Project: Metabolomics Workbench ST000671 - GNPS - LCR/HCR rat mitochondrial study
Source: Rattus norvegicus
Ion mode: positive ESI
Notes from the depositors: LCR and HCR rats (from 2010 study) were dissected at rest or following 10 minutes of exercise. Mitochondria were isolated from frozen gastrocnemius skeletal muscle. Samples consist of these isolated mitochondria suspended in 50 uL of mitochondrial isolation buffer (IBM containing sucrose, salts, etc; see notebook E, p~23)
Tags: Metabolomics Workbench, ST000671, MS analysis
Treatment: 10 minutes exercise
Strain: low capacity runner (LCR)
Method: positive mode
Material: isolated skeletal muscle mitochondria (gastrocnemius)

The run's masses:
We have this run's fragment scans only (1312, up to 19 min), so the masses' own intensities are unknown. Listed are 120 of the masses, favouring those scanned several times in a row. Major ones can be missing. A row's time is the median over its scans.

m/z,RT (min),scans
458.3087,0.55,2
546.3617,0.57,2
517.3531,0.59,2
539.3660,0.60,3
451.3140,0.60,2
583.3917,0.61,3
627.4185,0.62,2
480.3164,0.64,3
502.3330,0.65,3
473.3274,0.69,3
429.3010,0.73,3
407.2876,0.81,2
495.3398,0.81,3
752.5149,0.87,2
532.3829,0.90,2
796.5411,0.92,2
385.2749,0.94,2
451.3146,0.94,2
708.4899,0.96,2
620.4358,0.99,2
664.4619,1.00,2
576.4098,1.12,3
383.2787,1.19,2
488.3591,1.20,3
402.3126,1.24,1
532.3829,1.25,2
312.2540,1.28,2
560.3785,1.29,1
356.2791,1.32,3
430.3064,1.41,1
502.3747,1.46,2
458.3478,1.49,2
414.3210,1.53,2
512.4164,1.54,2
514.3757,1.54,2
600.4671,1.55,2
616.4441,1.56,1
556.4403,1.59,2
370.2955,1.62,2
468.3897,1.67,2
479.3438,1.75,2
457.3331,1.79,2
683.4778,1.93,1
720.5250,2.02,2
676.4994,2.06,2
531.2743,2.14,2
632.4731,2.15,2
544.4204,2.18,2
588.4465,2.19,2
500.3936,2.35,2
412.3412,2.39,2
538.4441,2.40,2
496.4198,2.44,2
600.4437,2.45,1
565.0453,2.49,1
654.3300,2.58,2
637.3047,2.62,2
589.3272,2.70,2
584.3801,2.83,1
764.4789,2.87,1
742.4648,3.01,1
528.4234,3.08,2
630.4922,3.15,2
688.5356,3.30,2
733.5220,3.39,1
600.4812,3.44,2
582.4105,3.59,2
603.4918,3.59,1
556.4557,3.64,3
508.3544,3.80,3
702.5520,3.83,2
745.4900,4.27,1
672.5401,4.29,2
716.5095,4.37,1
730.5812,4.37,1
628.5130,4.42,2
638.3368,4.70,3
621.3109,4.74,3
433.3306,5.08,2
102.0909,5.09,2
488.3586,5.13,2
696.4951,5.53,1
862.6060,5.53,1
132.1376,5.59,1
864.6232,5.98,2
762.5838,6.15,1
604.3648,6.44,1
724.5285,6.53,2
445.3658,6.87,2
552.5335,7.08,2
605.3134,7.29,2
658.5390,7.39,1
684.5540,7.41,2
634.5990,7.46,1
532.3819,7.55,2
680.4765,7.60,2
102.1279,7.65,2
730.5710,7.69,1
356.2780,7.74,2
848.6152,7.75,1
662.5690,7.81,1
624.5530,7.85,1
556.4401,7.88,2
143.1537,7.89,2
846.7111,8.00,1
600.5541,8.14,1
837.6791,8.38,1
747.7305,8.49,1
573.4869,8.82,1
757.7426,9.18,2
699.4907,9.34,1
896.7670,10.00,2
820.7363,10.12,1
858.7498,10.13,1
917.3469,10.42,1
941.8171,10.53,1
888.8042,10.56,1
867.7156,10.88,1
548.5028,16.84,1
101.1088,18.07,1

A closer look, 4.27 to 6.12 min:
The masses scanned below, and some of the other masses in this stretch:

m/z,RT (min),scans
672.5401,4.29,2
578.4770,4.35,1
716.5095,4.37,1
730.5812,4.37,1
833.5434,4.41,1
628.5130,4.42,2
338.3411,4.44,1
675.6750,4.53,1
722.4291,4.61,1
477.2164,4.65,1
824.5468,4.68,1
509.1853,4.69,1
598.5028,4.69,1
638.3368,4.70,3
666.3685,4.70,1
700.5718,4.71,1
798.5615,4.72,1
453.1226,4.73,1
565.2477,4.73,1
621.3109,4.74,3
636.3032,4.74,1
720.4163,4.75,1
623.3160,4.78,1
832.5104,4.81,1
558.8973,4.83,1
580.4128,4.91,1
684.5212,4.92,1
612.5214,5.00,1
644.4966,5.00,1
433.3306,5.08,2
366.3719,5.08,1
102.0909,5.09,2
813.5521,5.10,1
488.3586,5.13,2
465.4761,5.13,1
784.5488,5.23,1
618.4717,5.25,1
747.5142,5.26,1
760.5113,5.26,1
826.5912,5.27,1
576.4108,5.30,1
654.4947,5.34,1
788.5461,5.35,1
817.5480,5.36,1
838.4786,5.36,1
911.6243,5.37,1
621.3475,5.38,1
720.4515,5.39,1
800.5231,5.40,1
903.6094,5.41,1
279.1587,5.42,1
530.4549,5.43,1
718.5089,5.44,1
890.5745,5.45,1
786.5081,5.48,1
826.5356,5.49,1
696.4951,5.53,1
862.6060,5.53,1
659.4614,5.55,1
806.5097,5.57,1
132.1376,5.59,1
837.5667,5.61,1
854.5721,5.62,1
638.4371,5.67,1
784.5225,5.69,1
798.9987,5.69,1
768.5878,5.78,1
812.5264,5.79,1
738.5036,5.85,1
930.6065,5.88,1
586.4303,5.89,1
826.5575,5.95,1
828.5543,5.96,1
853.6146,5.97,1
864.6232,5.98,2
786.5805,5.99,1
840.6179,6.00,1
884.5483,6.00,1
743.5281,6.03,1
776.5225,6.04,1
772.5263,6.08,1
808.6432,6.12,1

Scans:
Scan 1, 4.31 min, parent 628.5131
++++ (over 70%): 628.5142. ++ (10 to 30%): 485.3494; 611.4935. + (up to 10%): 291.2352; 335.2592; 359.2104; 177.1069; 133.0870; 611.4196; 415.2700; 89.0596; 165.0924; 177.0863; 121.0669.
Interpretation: Low-mass fragments fit 165.0924 C10H13O2+, 89.0596 C4H9O2+.

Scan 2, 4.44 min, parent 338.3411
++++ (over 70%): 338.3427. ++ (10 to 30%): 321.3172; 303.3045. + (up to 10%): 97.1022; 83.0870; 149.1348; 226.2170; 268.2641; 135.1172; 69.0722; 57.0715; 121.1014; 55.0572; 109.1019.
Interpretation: Composition C22H44NO+; not identified further.
Peak assignments: 338.3427 C22H44NO+ (precursor) | 321.3172 C22H41O+ | 303.3045 C22H39+ | 268.2641 C17H34NO+ | 226.2170 C14H28NO+ | 135.1172 C10H15+ | 121.1014 C9H13+ | 109.1019 C8H13+ | 97.1022 C7H13+

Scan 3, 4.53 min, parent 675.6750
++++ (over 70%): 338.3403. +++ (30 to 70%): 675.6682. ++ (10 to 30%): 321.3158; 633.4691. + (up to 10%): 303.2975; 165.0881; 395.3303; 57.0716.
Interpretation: A weak lead: FA 22:1 amide, C22H43NO, [2M+H]+. Another ion of the same compound would help confirm this.
Peak assignments: 338.3403 C22H44NO+ | 321.3158 C22H41O+

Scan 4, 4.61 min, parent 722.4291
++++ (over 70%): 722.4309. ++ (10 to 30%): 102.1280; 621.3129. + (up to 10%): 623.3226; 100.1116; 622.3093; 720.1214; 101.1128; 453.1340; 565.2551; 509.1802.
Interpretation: Low-mass fragments fit 102.1280 C6H16N+, 100.1116 C6H14N+.

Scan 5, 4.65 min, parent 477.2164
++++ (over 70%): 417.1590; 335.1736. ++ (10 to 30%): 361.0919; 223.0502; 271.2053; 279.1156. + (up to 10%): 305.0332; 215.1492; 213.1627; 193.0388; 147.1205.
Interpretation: Formula candidates: C23H33N4O5S+, score 0.08.

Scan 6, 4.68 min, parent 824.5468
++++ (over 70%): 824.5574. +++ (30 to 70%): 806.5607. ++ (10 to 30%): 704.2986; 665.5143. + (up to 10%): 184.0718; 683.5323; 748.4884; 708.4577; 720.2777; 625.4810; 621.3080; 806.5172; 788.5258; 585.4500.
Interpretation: Neutral losses: 2 H2O to 788.5258, C2H8NO4P to 683.5323.

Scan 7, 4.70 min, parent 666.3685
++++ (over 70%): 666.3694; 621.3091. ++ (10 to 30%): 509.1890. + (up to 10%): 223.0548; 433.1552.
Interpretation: Neutral losses: C2H7N to 621.3091. Formula candidates: C31H56NO14+, score 0.31.

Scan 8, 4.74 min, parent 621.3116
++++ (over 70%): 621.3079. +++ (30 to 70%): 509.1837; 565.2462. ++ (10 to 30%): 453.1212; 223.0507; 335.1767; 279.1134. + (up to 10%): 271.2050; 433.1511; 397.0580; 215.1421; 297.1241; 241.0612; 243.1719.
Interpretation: Ion C33H51O7P2+, likely [M+H]+ of C33H50O7P2; structure open.
Peak assignments: 621.3079 C33H51O7P2+ (precursor) | 565.2462 C29H43O7P2+ | 509.1837 C25H35O7P2+ | 453.1212 C21H27O7P2+ | 433.1511 C19H31O7P2+ | 397.0580 C17H19O7P2+ | 271.2050 C19H27O+ | 215.1421 C15H19O+

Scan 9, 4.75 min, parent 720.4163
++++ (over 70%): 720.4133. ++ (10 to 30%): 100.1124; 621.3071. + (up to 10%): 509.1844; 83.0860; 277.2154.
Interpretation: Low-mass fragments fit 100.1124 C6H14N+, 83.0860 C6H11+.

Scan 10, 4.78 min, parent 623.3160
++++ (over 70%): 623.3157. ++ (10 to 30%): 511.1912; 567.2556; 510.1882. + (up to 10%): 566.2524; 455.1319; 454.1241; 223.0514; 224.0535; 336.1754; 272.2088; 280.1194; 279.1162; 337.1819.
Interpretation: Best ion formula, uncertain: C33H51O7P2+. The selected precursor is its M+2 isotope peak.

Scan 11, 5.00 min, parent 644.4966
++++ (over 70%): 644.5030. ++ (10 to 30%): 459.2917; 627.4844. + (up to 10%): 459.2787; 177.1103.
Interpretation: Best ion formula, uncertain: C32H70NO11+. This scan alone may not settle the call.

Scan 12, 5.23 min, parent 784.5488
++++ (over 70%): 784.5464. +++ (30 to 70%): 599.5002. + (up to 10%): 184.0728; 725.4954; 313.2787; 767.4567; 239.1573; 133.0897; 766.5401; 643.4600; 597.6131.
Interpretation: Best ion formula, uncertain: C43H79NO9P+.
Peak assignments: 784.5464 C43H79NO9P+ (precursor) | 184.0728 C5H15NO4P+

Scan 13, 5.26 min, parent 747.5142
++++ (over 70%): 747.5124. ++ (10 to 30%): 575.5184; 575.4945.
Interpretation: Best ion formula, uncertain: C40H76O10P+. This scan alone may not settle the call.
Peak assignments: 747.5124 C40H76O10P+ (precursor) | 575.5184 C34H72O4P+

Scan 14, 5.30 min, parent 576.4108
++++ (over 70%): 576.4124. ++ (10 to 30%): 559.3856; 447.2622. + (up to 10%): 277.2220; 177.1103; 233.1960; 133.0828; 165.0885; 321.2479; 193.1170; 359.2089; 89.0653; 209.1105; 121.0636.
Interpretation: Neutral losses: NH3 to 559.3856.

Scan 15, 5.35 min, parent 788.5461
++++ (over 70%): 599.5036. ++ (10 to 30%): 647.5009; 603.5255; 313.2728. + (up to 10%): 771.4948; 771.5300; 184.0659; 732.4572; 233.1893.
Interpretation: Level 3: PG 36:4 | C42H75O10P | [M+NH4]+. Sum composition; the individual chains are not resolved.
Peak assignments: 647.5009 C36H72O7P+ | 599.5036 C39H67O4+ | 313.2728 C19H37O3+

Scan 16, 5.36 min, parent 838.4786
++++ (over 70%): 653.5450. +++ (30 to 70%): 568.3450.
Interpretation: Best ion formula, uncertain: C48H69KN3O7+. Another ion of the same compound would help confirm this.
Peak assignments: 653.5450 C45H69N2O+ | 568.3450 C37H46NO4+

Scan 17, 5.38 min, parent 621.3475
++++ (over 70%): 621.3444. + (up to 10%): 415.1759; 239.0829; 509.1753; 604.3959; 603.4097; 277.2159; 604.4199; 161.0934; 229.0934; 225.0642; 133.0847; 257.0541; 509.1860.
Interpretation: Not annotated.

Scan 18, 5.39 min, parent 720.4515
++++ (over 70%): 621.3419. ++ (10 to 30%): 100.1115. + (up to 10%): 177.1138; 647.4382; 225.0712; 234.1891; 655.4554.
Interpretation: Low-mass fragments fit 100.1115 C6H14N+. Formula candidates: C40H66NO8S+, score 0.08.

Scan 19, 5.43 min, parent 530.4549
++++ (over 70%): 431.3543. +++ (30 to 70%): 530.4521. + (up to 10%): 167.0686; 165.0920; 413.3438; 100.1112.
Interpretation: Composition C34H60NO3+; not identified further.
Peak assignments: 530.4521 C34H60NO3+ (precursor) | 431.3543 C28H47O3+ | 165.0920 C10H13O2+

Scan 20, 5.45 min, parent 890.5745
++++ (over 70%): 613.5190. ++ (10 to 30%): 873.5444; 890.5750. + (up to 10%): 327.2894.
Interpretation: Ion C46H85NO13P+, likely [M+NH4]+ of C46H81O13P; structure open.
Peak assignments: 890.5750 C46H85NO13P+ (precursor) | 873.5444 C46H82O13P+ | 613.5190 C40H69O4+ | 327.2894 C20H39O3+

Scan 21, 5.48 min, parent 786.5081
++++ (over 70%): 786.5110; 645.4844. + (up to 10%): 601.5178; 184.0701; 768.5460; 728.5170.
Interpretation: PE 40:9, C45H72NO8P, [M+H]+; phosphatidylethanolamine by its class-specific fragments.
Peak assignments: 786.5110 C45H73NO8P+ (precursor) | 601.5178 C39H69O4+

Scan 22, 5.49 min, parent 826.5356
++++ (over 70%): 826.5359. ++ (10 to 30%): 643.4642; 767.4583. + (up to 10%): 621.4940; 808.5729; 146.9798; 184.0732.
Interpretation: Ion C46H78NNaO8P+, likely [M+Na]+ of C46H78NO8P; structure open.
Peak assignments: 826.5359 C46H78NNaO8P+ (precursor) | 767.4583 C43H69NaO8P+

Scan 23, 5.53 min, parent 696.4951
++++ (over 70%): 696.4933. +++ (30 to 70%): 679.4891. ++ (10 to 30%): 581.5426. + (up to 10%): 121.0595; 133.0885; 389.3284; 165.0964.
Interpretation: Formula candidates: C39H71NO7P+, score 0.38.

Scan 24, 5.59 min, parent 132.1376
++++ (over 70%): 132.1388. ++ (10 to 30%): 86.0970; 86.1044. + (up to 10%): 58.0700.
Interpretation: Ion C7H18NO+, likely [M+H]+ of C7H17NO; structure open. Class: Organonitrogen compounds.
Peak assignments: 132.1388 C7H18NO+ (precursor) | 86.0970 C5H12N+

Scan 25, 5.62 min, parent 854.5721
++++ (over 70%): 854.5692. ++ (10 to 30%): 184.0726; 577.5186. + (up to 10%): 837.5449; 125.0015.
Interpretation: Best ion formula, uncertain: C43H85NO13P+.
Peak assignments: 854.5692 C43H85NO13P+ (precursor) | 837.5449 C43H82O13P+ | 577.5186 C37H69O4+ | 184.0726 C5H15NO4P+

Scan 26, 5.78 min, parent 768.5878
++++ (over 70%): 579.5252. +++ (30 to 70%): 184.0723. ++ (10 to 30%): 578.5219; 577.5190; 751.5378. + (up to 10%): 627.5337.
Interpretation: ether phosphatidylcholine; PC O-36:4; C44H82NO7P; [M+H]+.
Peak assignments: 627.5337 C41H71O4+ | 577.5190 C37H69O4+ | 184.0723 C5H15NO4P+

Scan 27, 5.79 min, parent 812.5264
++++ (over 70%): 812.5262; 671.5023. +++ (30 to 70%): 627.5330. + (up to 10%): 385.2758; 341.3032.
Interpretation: Best ion formula, uncertain: C47H75NO8P+.

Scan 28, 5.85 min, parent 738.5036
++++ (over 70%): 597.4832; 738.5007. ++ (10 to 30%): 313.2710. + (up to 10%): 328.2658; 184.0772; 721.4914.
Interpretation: Fragments are those of a phosphatidylethanolamine. Mass fits PE 36:5, C41H72NO8P, as [M+H]+.

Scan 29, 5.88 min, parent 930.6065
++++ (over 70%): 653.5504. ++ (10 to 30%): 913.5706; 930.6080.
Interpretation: Ion C49H89NO13P+, likely [M+NH4]+ of C49H85O13P; structure open. Class: Glycerophospholipids.

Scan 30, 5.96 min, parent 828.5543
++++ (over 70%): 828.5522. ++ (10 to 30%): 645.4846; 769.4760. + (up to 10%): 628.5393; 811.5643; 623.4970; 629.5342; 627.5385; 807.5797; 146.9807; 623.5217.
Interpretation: Ion C46H80NNaO8P+, likely [M+Na]+ of C46H80NO8P; structure open.
Peak assignments: 828.5522 C46H80NNaO8P+ (precursor) | 769.4760 C43H71NaO8P+

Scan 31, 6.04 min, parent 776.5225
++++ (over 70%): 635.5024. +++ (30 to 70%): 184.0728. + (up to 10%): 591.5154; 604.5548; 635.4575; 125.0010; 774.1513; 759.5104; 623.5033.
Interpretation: Composition C44H75NO8P+; not identified further.

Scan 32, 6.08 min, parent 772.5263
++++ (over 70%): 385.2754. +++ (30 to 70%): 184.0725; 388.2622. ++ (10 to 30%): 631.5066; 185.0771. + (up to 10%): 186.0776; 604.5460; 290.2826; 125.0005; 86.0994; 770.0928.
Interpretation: Composition C45H75NO7P+; not identified further. Class: Glycerophospholipids.
Peak assignments: 604.5460 C42H70NO+ | 385.2754 C25H37O3+ | 184.0725 C5H15NO4P+

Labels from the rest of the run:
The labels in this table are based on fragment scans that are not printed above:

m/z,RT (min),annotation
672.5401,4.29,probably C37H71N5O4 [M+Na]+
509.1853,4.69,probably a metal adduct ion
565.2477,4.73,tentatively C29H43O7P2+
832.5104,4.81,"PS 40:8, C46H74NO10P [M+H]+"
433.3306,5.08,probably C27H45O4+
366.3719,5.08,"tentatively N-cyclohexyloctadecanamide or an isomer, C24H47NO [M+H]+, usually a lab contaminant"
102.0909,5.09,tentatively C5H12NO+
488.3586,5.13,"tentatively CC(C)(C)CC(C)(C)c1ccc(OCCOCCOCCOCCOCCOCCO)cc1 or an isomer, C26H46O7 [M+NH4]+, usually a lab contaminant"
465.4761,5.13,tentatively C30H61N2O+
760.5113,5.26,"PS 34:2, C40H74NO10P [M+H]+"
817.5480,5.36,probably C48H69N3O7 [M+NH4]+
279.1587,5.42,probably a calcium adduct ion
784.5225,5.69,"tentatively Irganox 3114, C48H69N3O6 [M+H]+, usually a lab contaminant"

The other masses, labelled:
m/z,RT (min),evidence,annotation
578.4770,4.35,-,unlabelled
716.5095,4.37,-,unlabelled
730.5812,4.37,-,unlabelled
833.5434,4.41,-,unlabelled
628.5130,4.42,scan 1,unlabelled
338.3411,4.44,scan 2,C22H44NO+
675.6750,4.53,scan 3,"tentatively FA 22:1 amide, C22H43NO [2M+H]+, usually a lab contaminant"
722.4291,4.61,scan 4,unlabelled
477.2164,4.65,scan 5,unlabelled
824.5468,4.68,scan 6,unlabelled
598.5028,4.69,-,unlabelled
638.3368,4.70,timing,probably [M+NH4]+ of the molecule that gives 621.3109 (C33H50O7P2)
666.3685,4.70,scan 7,unlabelled
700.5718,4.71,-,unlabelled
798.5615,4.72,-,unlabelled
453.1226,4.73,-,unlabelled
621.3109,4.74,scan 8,probably C33H50O7P2 [M+H]+
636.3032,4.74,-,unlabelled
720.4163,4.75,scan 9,unlabelled
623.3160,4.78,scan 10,perhaps an isotope peak of C33H51O7P2+
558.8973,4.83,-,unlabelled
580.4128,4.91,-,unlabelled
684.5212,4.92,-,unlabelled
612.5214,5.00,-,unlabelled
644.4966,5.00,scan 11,tentatively C32H70NO11+
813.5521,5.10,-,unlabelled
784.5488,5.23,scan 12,tentatively C43H79NO9P+
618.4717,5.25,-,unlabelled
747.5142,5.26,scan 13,tentatively C40H76O10P+
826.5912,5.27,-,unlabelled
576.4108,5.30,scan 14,unlabelled
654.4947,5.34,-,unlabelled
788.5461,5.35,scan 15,"PG 36:4 or its isomer BMP, C42H75O10P [M+NH4]+"
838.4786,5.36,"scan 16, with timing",probably [M+K]+ of the molecule that gives 817.5480 (C48H69N3O7)
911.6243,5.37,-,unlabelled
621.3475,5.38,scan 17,unlabelled
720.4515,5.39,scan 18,unlabelled
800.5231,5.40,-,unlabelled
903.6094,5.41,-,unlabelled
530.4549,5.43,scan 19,C34H60NO3+
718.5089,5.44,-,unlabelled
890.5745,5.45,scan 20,probably C46H81O13P [M+NH4]+
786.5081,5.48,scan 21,"PE 40:9, C45H72NO8P [M+H]+"
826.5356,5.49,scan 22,probably C46H78NO8P [M+Na]+
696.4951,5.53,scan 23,unlabelled
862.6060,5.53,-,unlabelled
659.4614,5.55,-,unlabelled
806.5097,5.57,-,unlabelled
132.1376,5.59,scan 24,probably C7H17NO [M+H]+
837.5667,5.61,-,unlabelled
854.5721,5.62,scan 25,tentatively C43H85NO13P+
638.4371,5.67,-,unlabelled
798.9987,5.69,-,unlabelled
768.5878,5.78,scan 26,"PC O-36:4, C44H82NO7P [M+H]+"
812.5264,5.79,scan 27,tentatively C47H75NO8P+
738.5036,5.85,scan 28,"PE 36:5, C41H72NO8P [M+H]+"
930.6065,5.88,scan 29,probably C49H85O13P [M+NH4]+
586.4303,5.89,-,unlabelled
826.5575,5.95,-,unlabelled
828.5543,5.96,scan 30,probably C46H80NO8P [M+Na]+
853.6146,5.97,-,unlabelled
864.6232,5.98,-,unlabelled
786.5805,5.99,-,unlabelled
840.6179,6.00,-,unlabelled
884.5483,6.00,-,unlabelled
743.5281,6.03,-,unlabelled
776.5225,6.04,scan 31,probably C44H75NO8P+
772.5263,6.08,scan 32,C45H75NO7P+
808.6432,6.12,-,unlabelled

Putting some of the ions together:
- At 4.74 min, 2 masses probably come from one molecule, C33H50O7P2: 621.3109 [M+H]+ and 638.3368 [M+NH4]+.
- At 5.36 min, 2 masses probably come from one molecule, C48H69N3O7: 817.5480 [M+NH4]+ and 838.4786 [M+K]+.